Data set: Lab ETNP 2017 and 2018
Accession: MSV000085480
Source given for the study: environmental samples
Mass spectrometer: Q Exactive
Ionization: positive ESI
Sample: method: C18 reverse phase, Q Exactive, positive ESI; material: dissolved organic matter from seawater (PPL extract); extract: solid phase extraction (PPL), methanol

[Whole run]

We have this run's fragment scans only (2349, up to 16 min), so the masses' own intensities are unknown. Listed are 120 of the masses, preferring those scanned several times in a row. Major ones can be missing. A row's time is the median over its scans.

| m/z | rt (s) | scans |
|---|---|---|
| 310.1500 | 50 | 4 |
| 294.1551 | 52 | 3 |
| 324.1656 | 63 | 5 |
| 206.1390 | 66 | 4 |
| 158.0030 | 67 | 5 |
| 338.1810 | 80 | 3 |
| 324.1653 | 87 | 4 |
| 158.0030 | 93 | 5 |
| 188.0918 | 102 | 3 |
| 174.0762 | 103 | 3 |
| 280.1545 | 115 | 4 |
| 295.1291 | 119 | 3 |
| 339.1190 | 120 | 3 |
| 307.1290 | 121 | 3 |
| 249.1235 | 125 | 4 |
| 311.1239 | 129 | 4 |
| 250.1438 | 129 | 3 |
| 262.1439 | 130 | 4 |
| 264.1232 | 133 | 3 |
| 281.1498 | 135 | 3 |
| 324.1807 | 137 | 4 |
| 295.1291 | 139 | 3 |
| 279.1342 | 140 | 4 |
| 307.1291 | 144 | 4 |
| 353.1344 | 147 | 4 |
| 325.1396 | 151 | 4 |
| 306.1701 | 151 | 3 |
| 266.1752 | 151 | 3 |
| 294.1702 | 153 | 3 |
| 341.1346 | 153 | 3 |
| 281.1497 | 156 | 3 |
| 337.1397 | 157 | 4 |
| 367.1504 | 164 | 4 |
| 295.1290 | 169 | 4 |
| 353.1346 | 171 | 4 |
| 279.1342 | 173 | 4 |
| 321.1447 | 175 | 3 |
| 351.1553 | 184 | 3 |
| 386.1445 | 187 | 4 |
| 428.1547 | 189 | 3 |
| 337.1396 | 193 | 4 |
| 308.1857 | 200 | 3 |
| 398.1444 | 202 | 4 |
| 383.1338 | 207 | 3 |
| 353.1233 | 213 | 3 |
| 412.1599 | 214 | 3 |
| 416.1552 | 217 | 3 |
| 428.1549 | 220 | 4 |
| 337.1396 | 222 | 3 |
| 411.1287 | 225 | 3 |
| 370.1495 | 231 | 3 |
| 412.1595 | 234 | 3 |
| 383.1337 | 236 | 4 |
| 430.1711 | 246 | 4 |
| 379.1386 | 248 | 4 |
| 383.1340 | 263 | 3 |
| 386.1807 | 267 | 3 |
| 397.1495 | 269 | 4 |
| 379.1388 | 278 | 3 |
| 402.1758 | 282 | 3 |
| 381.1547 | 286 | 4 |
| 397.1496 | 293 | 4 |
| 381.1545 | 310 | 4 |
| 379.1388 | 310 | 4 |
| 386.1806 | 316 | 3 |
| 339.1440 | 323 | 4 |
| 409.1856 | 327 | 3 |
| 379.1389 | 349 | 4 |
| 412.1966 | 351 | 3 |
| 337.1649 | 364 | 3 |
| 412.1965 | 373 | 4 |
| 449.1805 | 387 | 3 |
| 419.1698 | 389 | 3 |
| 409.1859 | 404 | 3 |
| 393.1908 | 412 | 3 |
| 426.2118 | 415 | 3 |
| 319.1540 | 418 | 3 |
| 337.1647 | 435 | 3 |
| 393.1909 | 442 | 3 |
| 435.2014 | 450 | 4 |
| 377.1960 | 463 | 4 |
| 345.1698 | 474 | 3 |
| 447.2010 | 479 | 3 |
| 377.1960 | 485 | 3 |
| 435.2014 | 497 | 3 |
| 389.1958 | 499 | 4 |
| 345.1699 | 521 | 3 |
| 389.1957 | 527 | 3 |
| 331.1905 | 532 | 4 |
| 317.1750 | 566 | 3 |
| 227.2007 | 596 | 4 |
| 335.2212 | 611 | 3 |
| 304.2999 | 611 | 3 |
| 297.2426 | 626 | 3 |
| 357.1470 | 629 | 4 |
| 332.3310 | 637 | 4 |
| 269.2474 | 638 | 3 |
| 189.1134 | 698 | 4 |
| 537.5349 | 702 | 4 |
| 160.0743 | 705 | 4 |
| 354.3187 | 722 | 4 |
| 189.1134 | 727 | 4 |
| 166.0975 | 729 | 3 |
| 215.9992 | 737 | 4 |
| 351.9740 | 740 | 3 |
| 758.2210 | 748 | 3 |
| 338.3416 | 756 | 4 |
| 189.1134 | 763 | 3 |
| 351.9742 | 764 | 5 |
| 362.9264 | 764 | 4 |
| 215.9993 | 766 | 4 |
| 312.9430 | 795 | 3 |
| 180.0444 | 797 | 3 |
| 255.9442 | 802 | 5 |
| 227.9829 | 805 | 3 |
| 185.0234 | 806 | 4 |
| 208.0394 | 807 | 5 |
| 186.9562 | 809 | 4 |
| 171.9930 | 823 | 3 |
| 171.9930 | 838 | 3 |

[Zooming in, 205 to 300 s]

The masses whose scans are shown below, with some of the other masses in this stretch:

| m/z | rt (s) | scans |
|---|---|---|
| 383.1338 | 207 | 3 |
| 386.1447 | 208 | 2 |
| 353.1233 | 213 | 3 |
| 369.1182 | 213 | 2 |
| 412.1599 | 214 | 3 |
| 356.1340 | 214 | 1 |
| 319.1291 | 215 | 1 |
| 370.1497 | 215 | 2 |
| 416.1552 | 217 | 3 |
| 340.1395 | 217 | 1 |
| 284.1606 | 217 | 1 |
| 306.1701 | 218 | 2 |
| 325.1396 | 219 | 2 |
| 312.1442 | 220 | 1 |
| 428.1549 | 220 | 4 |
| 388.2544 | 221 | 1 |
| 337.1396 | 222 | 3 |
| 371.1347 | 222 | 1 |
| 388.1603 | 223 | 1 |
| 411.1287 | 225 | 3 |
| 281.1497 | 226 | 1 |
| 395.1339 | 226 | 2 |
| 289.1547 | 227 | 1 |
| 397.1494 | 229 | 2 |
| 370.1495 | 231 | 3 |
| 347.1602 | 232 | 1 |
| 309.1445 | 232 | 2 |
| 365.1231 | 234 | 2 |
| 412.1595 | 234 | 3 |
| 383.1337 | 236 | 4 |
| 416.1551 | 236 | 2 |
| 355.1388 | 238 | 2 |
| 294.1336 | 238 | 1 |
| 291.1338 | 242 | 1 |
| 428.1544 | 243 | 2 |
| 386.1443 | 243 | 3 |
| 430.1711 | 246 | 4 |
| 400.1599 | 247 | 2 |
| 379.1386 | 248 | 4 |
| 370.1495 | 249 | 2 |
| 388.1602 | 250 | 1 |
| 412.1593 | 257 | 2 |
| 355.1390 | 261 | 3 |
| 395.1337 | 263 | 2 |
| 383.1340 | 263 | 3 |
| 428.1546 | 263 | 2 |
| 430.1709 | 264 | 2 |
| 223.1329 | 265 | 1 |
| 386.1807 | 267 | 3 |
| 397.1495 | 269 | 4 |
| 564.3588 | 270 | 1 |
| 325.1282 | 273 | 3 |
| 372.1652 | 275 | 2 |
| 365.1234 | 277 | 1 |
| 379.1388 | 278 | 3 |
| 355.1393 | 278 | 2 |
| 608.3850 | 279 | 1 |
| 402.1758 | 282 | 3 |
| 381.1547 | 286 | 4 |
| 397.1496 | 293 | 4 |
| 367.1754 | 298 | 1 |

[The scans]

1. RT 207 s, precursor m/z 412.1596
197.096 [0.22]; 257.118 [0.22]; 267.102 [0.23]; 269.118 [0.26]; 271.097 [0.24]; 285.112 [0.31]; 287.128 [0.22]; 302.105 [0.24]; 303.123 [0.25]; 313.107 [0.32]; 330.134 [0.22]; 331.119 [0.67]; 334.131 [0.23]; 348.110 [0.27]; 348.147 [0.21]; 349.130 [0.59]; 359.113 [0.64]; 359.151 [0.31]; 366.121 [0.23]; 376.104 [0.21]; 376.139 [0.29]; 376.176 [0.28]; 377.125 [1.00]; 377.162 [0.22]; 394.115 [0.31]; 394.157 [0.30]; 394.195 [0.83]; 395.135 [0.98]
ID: Composition C19H26NO9+; not identified further. Confidence 1.00.
Peak formulas, by exact mass: 395.135 = C19H23O9+ loss of NH3; 377.125 = C19H21O8+ loss of H2O + NH3; 376.139 = C19H22NO7+ loss of 2 H2O; 359.113 = C19H19O7+ loss of 2 H2O + NH3; 331.119 = C18H19O6+; 330.134 = C18H20NO5+; 313.107 = C18H17O5+; 303.123 = C17H19O5+; 287.128 = C17H19O4+; 285.112 = C17H17O4+; 271.097 = C16H15O4+; 269.118 = C17H17O3+; 267.102 = C17H15O3+; 257.118 = C16H17O3+; 197.096 = C14H13O+

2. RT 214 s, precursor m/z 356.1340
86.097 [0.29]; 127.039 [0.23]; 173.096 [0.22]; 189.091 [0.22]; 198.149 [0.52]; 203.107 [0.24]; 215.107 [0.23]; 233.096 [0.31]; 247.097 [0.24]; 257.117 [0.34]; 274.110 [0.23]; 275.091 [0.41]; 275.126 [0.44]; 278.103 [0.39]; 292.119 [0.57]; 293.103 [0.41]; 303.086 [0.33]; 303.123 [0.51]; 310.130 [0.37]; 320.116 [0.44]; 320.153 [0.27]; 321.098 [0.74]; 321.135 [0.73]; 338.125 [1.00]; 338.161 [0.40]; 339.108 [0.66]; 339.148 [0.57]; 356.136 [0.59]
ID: Composition C16H22NO8+; not identified further. Confidence 0.94.
Peak formulas, by exact mass: 356.136 = C16H22NO8+ (precursor); 339.108 = C16H19O8+ loss of NH3; 338.125 = C16H20NO7+ loss of H2O; 321.098 = C16H17O7+ loss of H2O + NH3; 303.086 = C16H15O6+ loss of 2 H2O + NH3; 293.103 = C15H17O6+ loss of CH5NO2; 278.103 = C14H16NO5+ loss of C2H6O3; 275.091 = C15H15O5+; 247.097 = C14H15O4+; 215.107 = C14H15O2+; 203.107 = C13H15O2+; 189.091 = C12H13O2+; 173.096 = C12H13O+; 127.039 = C6H7O3+

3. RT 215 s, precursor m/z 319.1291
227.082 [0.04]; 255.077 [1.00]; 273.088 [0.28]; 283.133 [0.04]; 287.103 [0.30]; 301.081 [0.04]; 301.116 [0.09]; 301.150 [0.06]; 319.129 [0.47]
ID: Best ion formula, uncertain: C16H19N2O5+. Confidence 0.72.
Peak formulas, by exact mass: 319.129 = C16H19N2O5+ (precursor); 287.103 = C15H15N2O4+ loss of CH4O; 273.088 = C14H13N2O4+ loss of C2H6O; 255.077 = C14H11N2O3+; 227.082 = C13H11N2O2+ loss of C3H8O3

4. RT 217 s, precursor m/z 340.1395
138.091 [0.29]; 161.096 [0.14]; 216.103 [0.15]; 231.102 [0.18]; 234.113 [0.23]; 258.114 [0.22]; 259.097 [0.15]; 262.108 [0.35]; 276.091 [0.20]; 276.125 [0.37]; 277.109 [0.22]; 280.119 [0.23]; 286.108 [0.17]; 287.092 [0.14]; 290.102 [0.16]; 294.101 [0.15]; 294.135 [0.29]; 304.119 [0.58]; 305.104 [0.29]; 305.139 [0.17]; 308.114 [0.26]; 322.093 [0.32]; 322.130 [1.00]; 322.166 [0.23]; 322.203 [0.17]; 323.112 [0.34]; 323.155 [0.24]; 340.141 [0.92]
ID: Composition C16H22NO7+; not identified further. Confidence 1.00.
Peak formulas, by exact mass: 340.141 = C16H22NO7+ (precursor); 323.112 = C16H19O7+ loss of NH3; 322.130 = C16H20NO6+ loss of H2O; 308.114 = C15H18NO6+ loss of CH4O; 304.119 = C16H18NO5+ loss of 2 H2O; 290.102 = C15H16NO5+; 287.092 = C16H15O5+ loss of 2 H2O + NH3; 286.108 = C16H16NO4+ loss of 3 H2O; 280.119 = C14H18NO5+ loss of C2H4O2; 262.108 = C14H16NO4+ loss of C2H6O3; 259.097 = C15H15O4+; 234.113 = C13H16NO3+; 231.102 = C14H15O3+; 216.103 = C13H14NO2+; 161.096 = C11H13O+; 138.091 = C8H12NO+

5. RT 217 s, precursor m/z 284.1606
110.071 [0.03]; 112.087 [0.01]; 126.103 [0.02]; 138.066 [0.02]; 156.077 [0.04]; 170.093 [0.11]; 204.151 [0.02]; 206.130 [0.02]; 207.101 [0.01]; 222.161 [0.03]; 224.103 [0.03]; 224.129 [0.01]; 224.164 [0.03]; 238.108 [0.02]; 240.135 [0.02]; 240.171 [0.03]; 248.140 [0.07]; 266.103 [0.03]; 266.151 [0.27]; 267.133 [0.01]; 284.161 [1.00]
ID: Best ion formula, uncertain: C13H22N3O4+. Confidence 0.85.
Peak formulas, by exact mass: 284.161 = C13H22N3O4+ (precursor); 266.151 = C13H20N3O3+ loss of H2O; 248.140 = C13H18N3O2+ loss of 2 H2O; 240.171 = C12H22N3O2+ loss of CO2; 240.135 = C11H18N3O3+ loss of C2H4O; 238.108 = C12H16NO4+ loss of CH6N2; 224.129 = C12H18NO3+ loss of CH4N2O; 224.103 = C10H14N3O3+ loss of C3H8O; 207.101 = C12H15O3+ loss of CH7N3O; 204.151 = C12H18N3+ loss of CH4O4; 170.093 = C7H12N3O2+; 156.077 = C6H10N3O2+; 138.066 = C6H8N3O+; 126.103 = C6H12N3+; 112.087 = C5H10N3+; 110.071 = C5H8N3+

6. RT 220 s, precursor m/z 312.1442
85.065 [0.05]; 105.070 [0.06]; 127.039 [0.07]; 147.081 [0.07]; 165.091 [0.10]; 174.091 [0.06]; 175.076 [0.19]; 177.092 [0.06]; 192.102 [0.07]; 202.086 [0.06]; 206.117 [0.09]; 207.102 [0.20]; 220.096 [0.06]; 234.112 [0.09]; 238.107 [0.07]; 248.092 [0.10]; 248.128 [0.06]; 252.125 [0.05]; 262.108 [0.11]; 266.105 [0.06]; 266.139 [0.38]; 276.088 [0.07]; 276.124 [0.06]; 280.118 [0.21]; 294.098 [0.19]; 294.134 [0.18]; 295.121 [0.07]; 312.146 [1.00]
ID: C15H22NO6+; most likely C15H21NO6 as [M+H]+. No structure assigned. Confidence 0.88.
Possible structures for C15H21NO6 [M+H]+ (probability): 0.21 Domoic acid, CC(=CC=CC(C)C(=O)O)C1CNC(C(=O)O)C1CC(=O)O; 0.79 something else
Peak formulas, by exact mass: 312.146 = C15H22NO6+ (precursor); 294.134 = C15H20NO5+ loss of H2O; 280.118 = C14H18NO5+ loss of CH4O; 266.139 = C14H20NO4+ loss of CH2O2; 262.108 = C14H16NO4+; 248.128 = C14H18NO3+ loss of CH2O2 + H2O; 248.092 = C13H14NO4+; 238.107 = C12H16NO4+ loss of C3H6O2; 234.112 = C13H16NO3+ loss of C2H6O3; 220.096 = C12H14NO3+ loss of C3H8O3; 207.102 = C12H15O3+; 206.117 = C12H16NO2+; 202.086 = C12H12NO2+; 192.102 = C11H14NO2+; 177.092 = C11H13O2+; 175.076 = C11H11O2+; 174.091 = C11H12NO+; 165.091 = C10H13O2+; 147.081 = C10H11O+; 127.039 = C6H7O3+; 105.070 = C8H9+; 85.065 = C5H9O+

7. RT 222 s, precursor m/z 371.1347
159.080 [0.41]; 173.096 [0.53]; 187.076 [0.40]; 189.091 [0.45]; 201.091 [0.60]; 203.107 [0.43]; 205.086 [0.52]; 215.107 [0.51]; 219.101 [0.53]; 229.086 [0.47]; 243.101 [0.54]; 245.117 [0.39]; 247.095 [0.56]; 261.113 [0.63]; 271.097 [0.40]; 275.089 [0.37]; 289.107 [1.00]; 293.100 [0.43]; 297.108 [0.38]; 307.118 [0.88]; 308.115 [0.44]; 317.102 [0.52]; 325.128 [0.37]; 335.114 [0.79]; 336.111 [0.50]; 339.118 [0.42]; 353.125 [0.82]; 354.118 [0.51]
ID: C17H23O9+; most likely C17H22O9 as [M+H]+. No structure assigned. Confidence 0.97.
Peak formulas, by exact mass: 335.114 = C17H19O7+ loss of 2 H2O; 325.128 = C16H21O7+ loss of CH2O2; 317.102 = C17H17O6+ loss of 3 H2O; 307.118 = C16H19O6+ loss of CH2O2 + H2O; 289.107 = C16H17O5+; 271.097 = C16H15O4+; 261.113 = C15H17O4+; 245.117 = C15H17O3+; 243.101 = C15H15O3+; 229.086 = C14H13O3+; 219.101 = C13H15O3+; 215.107 = C14H15O2+; 205.086 = C12H13O3+; 203.107 = C13H15O2+; 201.091 = C13H13O2+; 189.091 = C12H13O2+; 187.076 = C12H11O2+; 173.096 = C12H13O+; 159.080 = C11H11O+

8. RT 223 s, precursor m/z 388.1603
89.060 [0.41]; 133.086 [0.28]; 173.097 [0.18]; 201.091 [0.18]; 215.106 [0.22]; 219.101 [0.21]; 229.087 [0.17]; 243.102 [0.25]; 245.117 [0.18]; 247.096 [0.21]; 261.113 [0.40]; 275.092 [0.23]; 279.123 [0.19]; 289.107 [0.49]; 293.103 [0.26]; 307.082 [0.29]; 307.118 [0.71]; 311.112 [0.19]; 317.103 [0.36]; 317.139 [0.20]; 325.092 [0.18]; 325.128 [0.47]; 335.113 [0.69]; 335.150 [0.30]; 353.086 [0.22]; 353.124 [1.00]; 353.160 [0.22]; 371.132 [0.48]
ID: Elutes with scan 7, and the two masses fit one molecule, C17H22O9, as [M+H]+ there and [M+NH4]+ here. That would make the ion C17H26NO9+.
Peak formulas, by exact mass: 353.124 = C17H21O8+ loss of H2O + NH3; 335.113 = C17H19O7+ loss of 2 H2O + NH3; 325.128 = C16H21O7+ loss of CH5NO2; 325.092 = C15H17O8+; 317.103 = C17H17O6+; 311.112 = C15H19O7+ loss of C2H7NO2; 307.118 = C16H19O6+; 307.082 = C15H15O7+; 293.103 = C15H17O6+; 289.107 = C16H17O5+; 279.123 = C15H19O5+; 275.092 = C15H15O5+; 261.113 = C15H17O4+; 247.096 = C14H15O4+; 245.117 = C15H17O3+; 243.102 = C15H15O3+; 229.087 = C14H13O3+; 219.101 = C13H15O3+; 215.106 = C14H15O2+; 201.091 = C13H13O2+; 173.097 = C12H13O+; 133.086 = C6H13O3+; 89.060 = C4H9O2+

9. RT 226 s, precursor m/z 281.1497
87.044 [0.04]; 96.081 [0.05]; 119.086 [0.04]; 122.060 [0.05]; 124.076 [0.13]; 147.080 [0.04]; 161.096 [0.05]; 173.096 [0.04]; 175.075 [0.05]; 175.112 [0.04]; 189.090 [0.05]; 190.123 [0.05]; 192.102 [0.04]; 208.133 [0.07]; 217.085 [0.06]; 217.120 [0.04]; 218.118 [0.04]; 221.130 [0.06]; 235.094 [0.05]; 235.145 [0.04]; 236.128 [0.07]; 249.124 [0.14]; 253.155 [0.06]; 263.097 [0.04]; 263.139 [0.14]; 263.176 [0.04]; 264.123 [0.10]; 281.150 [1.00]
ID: Composition C14H21N2O4+; not identified further. Confidence 0.91.
Peak formulas, by exact mass: 281.150 = C14H21N2O4+ (precursor); 264.123 = C14H18NO4+ loss of NH3; 263.139 = C14H19N2O3+ loss of H2O; 253.155 = C13H21N2O3+ loss of CO; 249.124 = C13H17N2O3+ loss of CH4O; 236.128 = C13H18NO3+ loss of CH3NO; 235.145 = C13H19N2O2+ loss of CH2O2; 218.118 = C13H16NO2+ loss of CH5NO2; 217.085 = C13H13O3+; 208.133 = C12H18NO2+ loss of C2H3NO2; 192.102 = C11H14NO2+ loss of C3H7NO2; 190.123 = C12H16NO+ loss of C2H5NO3; 189.090 = C12H13O2+ loss of C2H8N2O2; 175.112 = C12H15O+; 175.075 = C11H11O2+; 173.096 = C12H13O+; 161.096 = C11H13O+; 147.080 = C10H11O+; 124.076 = C7H10NO+; 122.060 = C7H8NO+; 119.086 = C9H11+; 96.081 = C6H10N+; 87.044 = C4H7O2+

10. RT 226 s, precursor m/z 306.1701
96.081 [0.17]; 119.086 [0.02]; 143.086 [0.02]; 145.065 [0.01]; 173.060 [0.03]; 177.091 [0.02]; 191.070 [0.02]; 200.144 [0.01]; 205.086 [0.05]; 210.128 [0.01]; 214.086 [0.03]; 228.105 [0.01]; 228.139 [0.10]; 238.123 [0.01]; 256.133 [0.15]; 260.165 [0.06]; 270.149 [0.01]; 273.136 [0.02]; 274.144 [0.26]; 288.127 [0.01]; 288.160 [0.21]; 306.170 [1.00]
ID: C17H24NO4+; most likely C17H23NO4 as [M+H]+. No structure assigned. Confidence 0.89.
Peak formulas, by exact mass: 306.170 = C17H24NO4+ (precursor); 288.160 = C17H22NO3+ loss of H2O; 274.144 = C16H20NO3+ loss of CH4O; 270.149 = C17H20NO2+ loss of 2 H2O; 260.165 = C16H22NO2+ loss of CH2O2; 256.133 = C16H18NO2+; 238.123 = C16H16NO+; 228.139 = C15H18NO+ loss of C2H6O3; 210.128 = C15H16N+; 205.086 = C12H13O3+; 200.144 = C14H18N+; 191.070 = C11H11O3+; 177.091 = C11H13O2+; 173.060 = C11H9O2+; 145.065 = C10H9O+; 143.086 = C11H11+; 119.086 = C9H11+; 96.081 = C6H10N+

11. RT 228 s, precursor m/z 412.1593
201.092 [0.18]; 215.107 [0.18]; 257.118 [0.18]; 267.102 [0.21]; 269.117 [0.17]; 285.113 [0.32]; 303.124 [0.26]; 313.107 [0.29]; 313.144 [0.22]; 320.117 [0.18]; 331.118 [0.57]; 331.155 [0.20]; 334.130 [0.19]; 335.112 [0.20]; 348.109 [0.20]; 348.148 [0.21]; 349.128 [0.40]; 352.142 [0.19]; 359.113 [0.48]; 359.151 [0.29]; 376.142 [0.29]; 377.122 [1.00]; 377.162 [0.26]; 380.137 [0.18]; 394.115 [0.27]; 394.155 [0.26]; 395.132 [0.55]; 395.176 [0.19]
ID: C19H26NO9+; most likely C19H22O9 as [M+NH4]+. No structure assigned. Confidence 0.91.
Peak formulas, by exact mass: 377.122 = C19H21O8+ loss of H2O + NH3; 359.113 = C19H19O7+ loss of 2 H2O + NH3; 349.128 = C18H21O7+ loss of CH5NO2; 335.112 = C17H19O7+ loss of C2H7NO2; 334.130 = C17H20NO6+ loss of C2H6O3; 331.118 = C18H19O6+; 313.107 = C18H17O5+; 303.124 = C17H19O5+; 285.113 = C17H17O4+; 269.117 = C17H17O3+; 267.102 = C17H15O3+; 257.118 = C16H17O3+; 215.107 = C14H15O2+; 201.092 = C13H13O2+

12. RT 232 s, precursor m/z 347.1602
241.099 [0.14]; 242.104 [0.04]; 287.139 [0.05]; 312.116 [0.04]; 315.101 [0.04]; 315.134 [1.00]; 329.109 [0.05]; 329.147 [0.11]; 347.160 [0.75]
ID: C18H23N2O5+; most likely C18H22N2O5 as [M+H]+. No structure assigned. Confidence 0.91.
Peak formulas, by exact mass: 347.160 = C18H23N2O5+ (precursor); 315.134 = C17H19N2O4+ loss of CH4O; 287.139 = C16H19N2O3+ loss of C2H4O2

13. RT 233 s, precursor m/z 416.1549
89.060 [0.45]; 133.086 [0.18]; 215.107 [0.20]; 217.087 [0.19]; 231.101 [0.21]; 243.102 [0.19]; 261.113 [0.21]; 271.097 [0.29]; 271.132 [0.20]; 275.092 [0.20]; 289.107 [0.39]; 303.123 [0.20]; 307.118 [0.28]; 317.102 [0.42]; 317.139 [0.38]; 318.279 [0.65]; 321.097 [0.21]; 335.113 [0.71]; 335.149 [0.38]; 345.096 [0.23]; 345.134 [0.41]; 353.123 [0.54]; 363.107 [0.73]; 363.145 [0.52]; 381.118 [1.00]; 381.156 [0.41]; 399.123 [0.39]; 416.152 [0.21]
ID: C18H26NO10+; most likely C18H22O10 as [M+NH4]+. No structure assigned. Confidence 0.96.
Peak formulas, by exact mass: 416.152 = C18H26NO10+ (precursor); 381.118 = C18H21O9+ loss of H2O + NH3; 363.107 = C18H19O8+ loss of 2 H2O + NH3; 353.123 = C17H21O8+ loss of CH5NO2; 345.096 = C18H17O7+; 335.113 = C17H19O7+; 321.097 = C16H17O7+; 317.102 = C17H17O6+; 307.118 = C16H19O6+; 303.123 = C17H19O5+; 289.107 = C16H17O5+; 275.092 = C15H15O5+; 271.097 = C16H15O4+; 261.113 = C15H17O4+; 243.102 = C15H15O3+; 215.107 = C14H15O2+; 133.086 = C6H13O3+; 89.060 = C4H9O2+

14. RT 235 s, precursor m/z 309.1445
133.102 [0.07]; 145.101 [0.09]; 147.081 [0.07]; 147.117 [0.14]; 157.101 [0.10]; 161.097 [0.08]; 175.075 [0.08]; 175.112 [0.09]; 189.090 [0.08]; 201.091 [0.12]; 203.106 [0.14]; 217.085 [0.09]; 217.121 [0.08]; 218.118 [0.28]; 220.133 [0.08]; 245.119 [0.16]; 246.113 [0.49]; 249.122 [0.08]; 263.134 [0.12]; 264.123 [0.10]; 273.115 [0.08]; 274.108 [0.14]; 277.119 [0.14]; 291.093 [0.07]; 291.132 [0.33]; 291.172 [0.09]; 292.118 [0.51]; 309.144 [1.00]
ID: Composition C15H21N2O5+; not identified further. Confidence 0.99.
Peak formulas, by exact mass: 309.144 = C15H21N2O5+ (precursor); 292.118 = C15H18NO5+ loss of NH3; 277.119 = C14H17N2O4+ loss of CH4O; 274.108 = C15H16NO4+ loss of H2O + NH3; 264.123 = C14H18NO4+ loss of CH3NO; 246.113 = C14H16NO3+ loss of CH5NO2; 220.133 = C13H18NO2+ loss of C2H3NO3; 218.118 = C13H16NO2+ loss of C2H5NO3; 203.106 = C13H15O2+; 201.091 = C13H13O2+; 175.112 = C12H15O+; 175.075 = C11H11O2+; 161.097 = C11H13O+; 157.101 = C12H13+; 147.117 = C11H15+; 147.081 = C10H11O+; 145.101 = C11H13+; 133.102 = C10H13+

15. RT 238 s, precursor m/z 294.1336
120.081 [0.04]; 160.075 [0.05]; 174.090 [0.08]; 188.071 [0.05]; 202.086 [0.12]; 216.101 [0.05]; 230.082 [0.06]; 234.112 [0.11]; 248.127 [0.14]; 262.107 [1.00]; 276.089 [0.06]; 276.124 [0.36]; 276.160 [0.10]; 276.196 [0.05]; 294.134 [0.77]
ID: C15H20NO5+; most likely C15H19NO5 as [M+H]+. No structure assigned. Confidence 0.88.
Peak formulas, by exact mass: 294.134 = C15H20NO5+ (precursor); 276.124 = C15H18NO4+ loss of H2O; 262.107 = C14H16NO4+ loss of CH4O; 234.112 = C13H16NO3+ loss of C2H4O2; 230.082 = C13H12NO3+; 202.086 = C12H12NO2+ loss of C3H8O3; 188.071 = C11H10NO2+; 160.075 = C10H10NO+; 120.081 = C8H10N+

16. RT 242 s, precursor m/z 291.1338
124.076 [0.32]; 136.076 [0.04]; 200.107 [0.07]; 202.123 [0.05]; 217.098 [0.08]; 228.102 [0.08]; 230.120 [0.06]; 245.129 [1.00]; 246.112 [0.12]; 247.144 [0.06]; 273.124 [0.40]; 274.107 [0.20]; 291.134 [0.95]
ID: Composition C15H19N2O4+; not identified further. Confidence 1.00.
Peak formulas, by exact mass: 291.134 = C15H19N2O4+ (precursor); 274.107 = C15H16NO4+ loss of NH3; 273.124 = C15H17N2O3+ loss of H2O; 247.144 = C14H19N2O2+ loss of CO2; 246.112 = C14H16NO3+ loss of CH3NO; 245.129 = C14H17N2O2+ loss of CH2O2; 228.102 = C14H14NO2+ loss of CH5NO2; 202.123 = C13H16NO+ loss of C2H3NO3; 200.107 = C13H14NO+ loss of C2H5NO3; 136.076 = C8H10NO+; 124.076 = C7H10NO+

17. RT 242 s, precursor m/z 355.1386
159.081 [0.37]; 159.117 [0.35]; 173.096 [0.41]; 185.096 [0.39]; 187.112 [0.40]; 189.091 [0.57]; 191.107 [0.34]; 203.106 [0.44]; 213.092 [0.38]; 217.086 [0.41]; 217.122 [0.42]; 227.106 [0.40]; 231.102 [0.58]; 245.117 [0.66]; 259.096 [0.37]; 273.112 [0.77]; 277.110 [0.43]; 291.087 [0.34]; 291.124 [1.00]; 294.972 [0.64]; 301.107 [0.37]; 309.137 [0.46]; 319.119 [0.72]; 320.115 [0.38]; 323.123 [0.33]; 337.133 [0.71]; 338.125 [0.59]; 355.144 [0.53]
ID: C17H23O8+; most likely C17H22O8 as [M+H]+. No structure assigned. Confidence 0.91.
Peak formulas, by exact mass: 319.119 = C17H19O6+ loss of 2 H2O; 301.107 = C17H17O5+ loss of 3 H2O; 291.124 = C16H19O5+ loss of CH2O2 + H2O; 291.087 = C15H15O6+; 273.112 = C16H17O4+; 259.096 = C15H15O4+; 245.117 = C15H17O3+; 231.102 = C14H15O3+; 227.106 = C15H15O2+; 217.122 = C14H17O2+; 217.086 = C13H13O3+; 213.092 = C14H13O2+; 203.106 = C13H15O2+; 191.107 = C12H15O2+; 189.091 = C12H13O2+; 187.112 = C13H15O+; 185.096 = C13H13O+; 173.096 = C12H13O+; 159.117 = C12H15+; 159.081 = C11H11O+

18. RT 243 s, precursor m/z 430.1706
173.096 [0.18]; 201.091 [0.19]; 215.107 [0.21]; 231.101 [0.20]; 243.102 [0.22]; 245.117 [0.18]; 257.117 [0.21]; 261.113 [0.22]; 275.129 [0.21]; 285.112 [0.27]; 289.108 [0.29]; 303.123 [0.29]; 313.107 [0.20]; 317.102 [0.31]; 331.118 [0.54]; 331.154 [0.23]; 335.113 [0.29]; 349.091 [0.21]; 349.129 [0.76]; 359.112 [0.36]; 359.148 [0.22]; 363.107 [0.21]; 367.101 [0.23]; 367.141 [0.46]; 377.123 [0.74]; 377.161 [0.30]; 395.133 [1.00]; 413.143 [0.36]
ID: C19H28NO10+; most likely C19H24O10 as [M+NH4]+. No structure assigned. Confidence 0.97.
Peak formulas, by exact mass: 413.143 = C19H25O10+ loss of NH3; 395.133 = C19H23O9+ loss of H2O + NH3; 377.123 = C19H21O8+ loss of 2 H2O + NH3; 363.107 = C18H19O8+; 359.112 = C19H19O7+; 349.129 = C18H21O7+; 349.091 = C17H17O8+; 335.113 = C17H19O7+; 331.118 = C18H19O6+; 317.102 = C17H17O6+; 313.107 = C18H17O5+; 303.123 = C17H19O5+; 289.108 = C16H17O5+; 285.112 = C17H17O4+; 275.129 = C16H19O4+; 261.113 = C15H17O4+; 257.117 = C16H17O3+; 245.117 = C15H17O3+; 231.101 = C14H15O3+; 215.107 = C14H15O2+; 201.091 = C13H13O2+; 173.096 = C12H13O+

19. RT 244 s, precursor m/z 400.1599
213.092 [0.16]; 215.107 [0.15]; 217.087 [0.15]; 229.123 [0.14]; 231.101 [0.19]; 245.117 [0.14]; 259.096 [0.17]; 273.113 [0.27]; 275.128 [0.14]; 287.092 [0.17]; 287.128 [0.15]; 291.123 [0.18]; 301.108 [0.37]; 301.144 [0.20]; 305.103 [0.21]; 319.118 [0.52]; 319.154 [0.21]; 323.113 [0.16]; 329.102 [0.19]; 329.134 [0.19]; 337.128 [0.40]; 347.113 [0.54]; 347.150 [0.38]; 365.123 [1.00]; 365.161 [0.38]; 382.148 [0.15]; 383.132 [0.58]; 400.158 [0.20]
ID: C18H26NO9+; most likely C18H22O9 as [M+NH4]+. No structure assigned. Confidence 0.98.
Peak formulas, by exact mass: 400.158 = C18H26NO9+ (precursor); 365.123 = C18H21O8+ loss of H2O + NH3; 347.113 = C18H19O7+ loss of 2 H2O + NH3; 337.128 = C17H21O7+ loss of CH5NO2; 329.102 = C18H17O6+; 323.113 = C16H19O7+ loss of C2H7NO2; 319.118 = C17H19O6+; 305.103 = C16H17O6+; 301.108 = C17H17O5+; 291.123 = C16H19O5+; 287.128 = C17H19O4+; 287.092 = C16H15O5+; 275.128 = C16H19O4+; 273.113 = C16H17O4+; 259.096 = C15H15O4+; 245.117 = C15H17O3+; 231.101 = C14H15O3+; 229.123 = C15H17O2+; 217.087 = C13H13O3+; 215.107 = C14H15O2+

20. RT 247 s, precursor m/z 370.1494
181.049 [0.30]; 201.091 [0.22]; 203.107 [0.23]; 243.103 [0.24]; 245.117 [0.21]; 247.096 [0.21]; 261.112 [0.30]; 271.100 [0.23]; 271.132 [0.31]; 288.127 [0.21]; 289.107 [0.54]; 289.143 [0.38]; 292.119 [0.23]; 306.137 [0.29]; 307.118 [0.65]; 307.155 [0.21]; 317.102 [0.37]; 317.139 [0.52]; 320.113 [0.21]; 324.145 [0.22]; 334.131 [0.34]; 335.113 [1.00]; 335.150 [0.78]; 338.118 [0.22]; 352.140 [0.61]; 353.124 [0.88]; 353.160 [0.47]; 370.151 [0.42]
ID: Composition C17H24NO8+; not identified further. Confidence 0.99.
Peak formulas, by exact mass: 370.151 = C17H24NO8+ (precursor); 353.124 = C17H21O8+ loss of NH3; 352.140 = C17H22NO7+ loss of H2O; 335.113 = C17H19O7+ loss of H2O + NH3; 324.145 = C16H22NO6+ loss of CH2O2; 320.113 = C16H18NO6+; 317.102 = C17H17O6+ loss of 2 H2O + NH3; 307.118 = C16H19O6+ loss of CH5NO2; 289.107 = C16H17O5+; 261.112 = C15H17O4+; 247.096 = C14H15O4+; 245.117 = C15H17O3+; 243.103 = C15H15O3+; 203.107 = C13H15O2+; 201.091 = C13H13O2+; 181.049 = C9H9O4+

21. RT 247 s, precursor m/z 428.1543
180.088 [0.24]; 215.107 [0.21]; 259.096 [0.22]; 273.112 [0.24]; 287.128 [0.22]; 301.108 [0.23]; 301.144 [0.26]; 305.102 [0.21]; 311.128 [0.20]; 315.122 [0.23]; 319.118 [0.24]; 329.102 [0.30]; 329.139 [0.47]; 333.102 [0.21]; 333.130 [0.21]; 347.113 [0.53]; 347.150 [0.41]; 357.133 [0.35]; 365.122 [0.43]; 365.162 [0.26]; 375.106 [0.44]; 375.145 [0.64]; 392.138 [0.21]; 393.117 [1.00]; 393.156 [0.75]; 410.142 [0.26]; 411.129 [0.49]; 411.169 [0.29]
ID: Composition C19H26NO10+; not identified further. Confidence 0.99.
Peak formulas, by exact mass: 411.129 = C19H23O10+ loss of NH3; 393.117 = C19H21O9+ loss of H2O + NH3; 347.113 = C18H19O7+; 329.102 = C18H17O6+; 319.118 = C17H19O6+; 315.122 = C18H19O5+; 305.102 = C16H17O6+; 301.144 = C18H21O4+; 301.108 = C17H17O5+; 287.128 = C17H19O4+; 273.112 = C16H17O4+; 259.096 = C15H15O4+; 215.107 = C14H15O2+; 180.088 = C6H14NO5+

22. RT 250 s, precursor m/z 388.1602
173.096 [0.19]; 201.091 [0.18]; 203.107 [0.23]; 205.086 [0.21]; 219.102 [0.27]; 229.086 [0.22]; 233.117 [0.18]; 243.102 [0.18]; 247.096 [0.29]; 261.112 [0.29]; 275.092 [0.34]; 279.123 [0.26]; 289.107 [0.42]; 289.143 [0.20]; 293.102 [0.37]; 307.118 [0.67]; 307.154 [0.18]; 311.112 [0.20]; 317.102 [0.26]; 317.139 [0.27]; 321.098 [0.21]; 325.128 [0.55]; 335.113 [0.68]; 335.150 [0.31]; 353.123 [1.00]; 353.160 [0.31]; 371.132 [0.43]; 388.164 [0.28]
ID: C17H26NO9+; most likely C17H22O9 as [M+NH4]+. No structure assigned. Confidence 0.98. Likely class: Prenol lipids.
Peak formulas, by exact mass: 388.164 = C17H26NO9+ (precursor); 353.123 = C17H21O8+ loss of H2O + NH3; 335.113 = C17H19O7+ loss of 2 H2O + NH3; 325.128 = C16H21O7+ loss of CH5NO2; 321.098 = C16H17O7+; 317.102 = C17H17O6+; 311.112 = C15H19O7+ loss of C2H7NO2; 307.118 = C16H19O6+; 293.102 = C15H17O6+; 289.107 = C16H17O5+; 279.123 = C15H19O5+; 275.092 = C15H15O5+; 261.112 = C15H17O4+; 247.096 = C14H15O4+; 243.102 = C15H15O3+; 233.117 = C14H17O3+; 229.086 = C14H13O3+; 219.102 = C13H15O3+; 205.086 = C12H13O3+; 203.107 = C13H15O2+; 201.091 = C13H13O2+; 173.096 = C12H13O+

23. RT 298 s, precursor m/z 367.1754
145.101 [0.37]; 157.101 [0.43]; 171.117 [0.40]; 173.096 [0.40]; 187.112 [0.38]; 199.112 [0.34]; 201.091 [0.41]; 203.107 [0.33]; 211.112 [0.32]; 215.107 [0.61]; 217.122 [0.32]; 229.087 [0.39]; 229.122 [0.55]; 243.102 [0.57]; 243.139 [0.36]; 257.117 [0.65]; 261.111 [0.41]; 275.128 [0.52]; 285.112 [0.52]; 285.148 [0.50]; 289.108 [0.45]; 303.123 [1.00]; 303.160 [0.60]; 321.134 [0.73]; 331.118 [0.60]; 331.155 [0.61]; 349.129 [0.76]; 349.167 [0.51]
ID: C19H27O7+; most likely C19H26O7 as [M+H]+. No structure assigned. Confidence 0.92.
Peak formulas, by exact mass: 331.155 = C19H23O5+ loss of 2 H2O; 321.134 = C17H21O6+ loss of C2H6O; 303.160 = C18H23O4+ loss of CH2O2 + H2O; 303.123 = C17H19O5+; 289.108 = C16H17O5+; 285.148 = C18H21O3+; 285.112 = C17H17O4+; 275.128 = C16H19O4+ loss of C3H8O3; 257.117 = C16H17O3+; 243.139 = C16H19O2+; 229.122 = C15H17O2+; 217.122 = C14H17O2+; 215.107 = C14H15O2+; 203.107 = C13H15O2+; 201.091 = C13H13O2+; 199.112 = C14H15O+; 187.112 = C13H15O+; 173.096 = C12H13O+; 171.117 = C13H15+; 157.101 = C12H13+; 145.101 = C11H13+

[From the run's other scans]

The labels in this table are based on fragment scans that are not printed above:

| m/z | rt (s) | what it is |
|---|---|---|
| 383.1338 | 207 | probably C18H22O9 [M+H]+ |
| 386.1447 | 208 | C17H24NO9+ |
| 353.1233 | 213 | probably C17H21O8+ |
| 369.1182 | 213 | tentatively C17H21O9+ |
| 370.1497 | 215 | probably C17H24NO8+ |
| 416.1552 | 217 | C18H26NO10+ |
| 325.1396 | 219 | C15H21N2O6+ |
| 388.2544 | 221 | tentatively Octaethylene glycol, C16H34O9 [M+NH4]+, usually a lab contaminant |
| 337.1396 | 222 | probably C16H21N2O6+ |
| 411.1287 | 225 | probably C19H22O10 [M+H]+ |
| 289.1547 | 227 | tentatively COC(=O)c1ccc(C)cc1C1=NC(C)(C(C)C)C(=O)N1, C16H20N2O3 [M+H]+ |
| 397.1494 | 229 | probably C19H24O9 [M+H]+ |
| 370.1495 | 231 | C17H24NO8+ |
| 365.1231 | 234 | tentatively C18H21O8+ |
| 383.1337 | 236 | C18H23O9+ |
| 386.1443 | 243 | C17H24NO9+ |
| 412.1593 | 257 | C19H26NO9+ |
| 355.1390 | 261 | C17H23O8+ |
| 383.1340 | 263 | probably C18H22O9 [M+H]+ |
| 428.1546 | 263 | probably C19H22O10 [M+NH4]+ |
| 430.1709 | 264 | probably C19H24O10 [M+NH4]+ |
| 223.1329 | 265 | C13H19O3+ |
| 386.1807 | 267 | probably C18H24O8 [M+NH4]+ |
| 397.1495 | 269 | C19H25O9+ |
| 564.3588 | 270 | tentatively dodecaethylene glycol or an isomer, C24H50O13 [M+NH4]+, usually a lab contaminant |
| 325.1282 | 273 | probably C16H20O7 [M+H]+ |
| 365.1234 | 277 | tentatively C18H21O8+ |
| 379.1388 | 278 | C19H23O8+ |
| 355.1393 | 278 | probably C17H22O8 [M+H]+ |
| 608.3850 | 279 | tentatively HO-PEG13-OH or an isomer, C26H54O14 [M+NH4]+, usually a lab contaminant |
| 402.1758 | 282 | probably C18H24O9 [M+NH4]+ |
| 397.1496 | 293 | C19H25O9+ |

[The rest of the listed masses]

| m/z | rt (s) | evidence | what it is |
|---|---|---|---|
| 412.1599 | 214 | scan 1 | C19H26NO9+ |
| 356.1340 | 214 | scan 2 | C16H22NO8+ |
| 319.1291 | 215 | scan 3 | tentatively C16H19N2O5+ |
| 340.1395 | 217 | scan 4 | C16H22NO7+ |
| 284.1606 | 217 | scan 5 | tentatively C13H22N3O4+ |
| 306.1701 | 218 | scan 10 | probably C17H23NO4 [M+H]+ |
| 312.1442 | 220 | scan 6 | probably C15H21NO6 [M+H]+ |
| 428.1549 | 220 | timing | probably [M+NH4]+ of the molecule that gives 411.1287 (C19H22O10) |
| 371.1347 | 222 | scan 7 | probably C17H22O9 [M+H]+ |
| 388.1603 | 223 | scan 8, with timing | probably [M+NH4]+ of the molecule that gives 371.1347 (C17H22O9) |
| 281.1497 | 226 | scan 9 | C14H21N2O4+ |
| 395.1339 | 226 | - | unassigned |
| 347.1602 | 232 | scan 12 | probably C18H22N2O5 [M+H]+ |
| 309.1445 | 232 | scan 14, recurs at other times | C15H21N2O5+ (perhaps background, or a peak's tail) |
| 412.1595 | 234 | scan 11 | probably C19H22O9 [M+NH4]+ |
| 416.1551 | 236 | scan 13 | probably C18H22O10 [M+NH4]+ |
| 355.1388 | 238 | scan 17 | probably C17H22O8 [M+H]+ |
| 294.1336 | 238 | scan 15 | probably C15H19NO5 [M+H]+ |
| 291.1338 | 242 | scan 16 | C15H19N2O4+ |
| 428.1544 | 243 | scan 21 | C19H26NO10+ |
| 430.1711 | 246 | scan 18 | probably C19H24O10 [M+NH4]+ |
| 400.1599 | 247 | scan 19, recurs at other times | probably C18H22O9 [M+NH4]+ (perhaps background, or a peak's tail) |
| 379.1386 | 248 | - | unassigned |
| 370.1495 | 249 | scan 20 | C17H24NO8+ |
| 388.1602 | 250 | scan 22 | probably C17H22O9 [M+NH4]+ |
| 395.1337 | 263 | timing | probably [M+H-H2O]+ of the molecule that gives 430.1709 (C19H24O10) |
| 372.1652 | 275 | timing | probably [M+NH4]+ of the molecule that gives 355.1393 (C17H22O8) |
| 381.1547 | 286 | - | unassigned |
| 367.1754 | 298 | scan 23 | probably C19H26O7 [M+H]+ |

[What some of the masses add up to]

- At 222 s, 2 masses probably come from one molecule, C17H22O9: 371.1347 [M+H]+ and 388.1603 [M+NH4]+.
- At 225 s, 2 masses probably come from one molecule, C19H22O10: 411.1287 [M+H]+ and 428.1549 [M+NH4]+.
- At 264 s, 2 masses probably come from one molecule, C19H24O10: 430.1709 [M+NH4]+ and 395.1337 [M+H-H2O]+.
- At 278 s, 2 masses probably come from one molecule, C17H22O8: 355.1393 [M+H]+ and 372.1652 [M+NH4]+.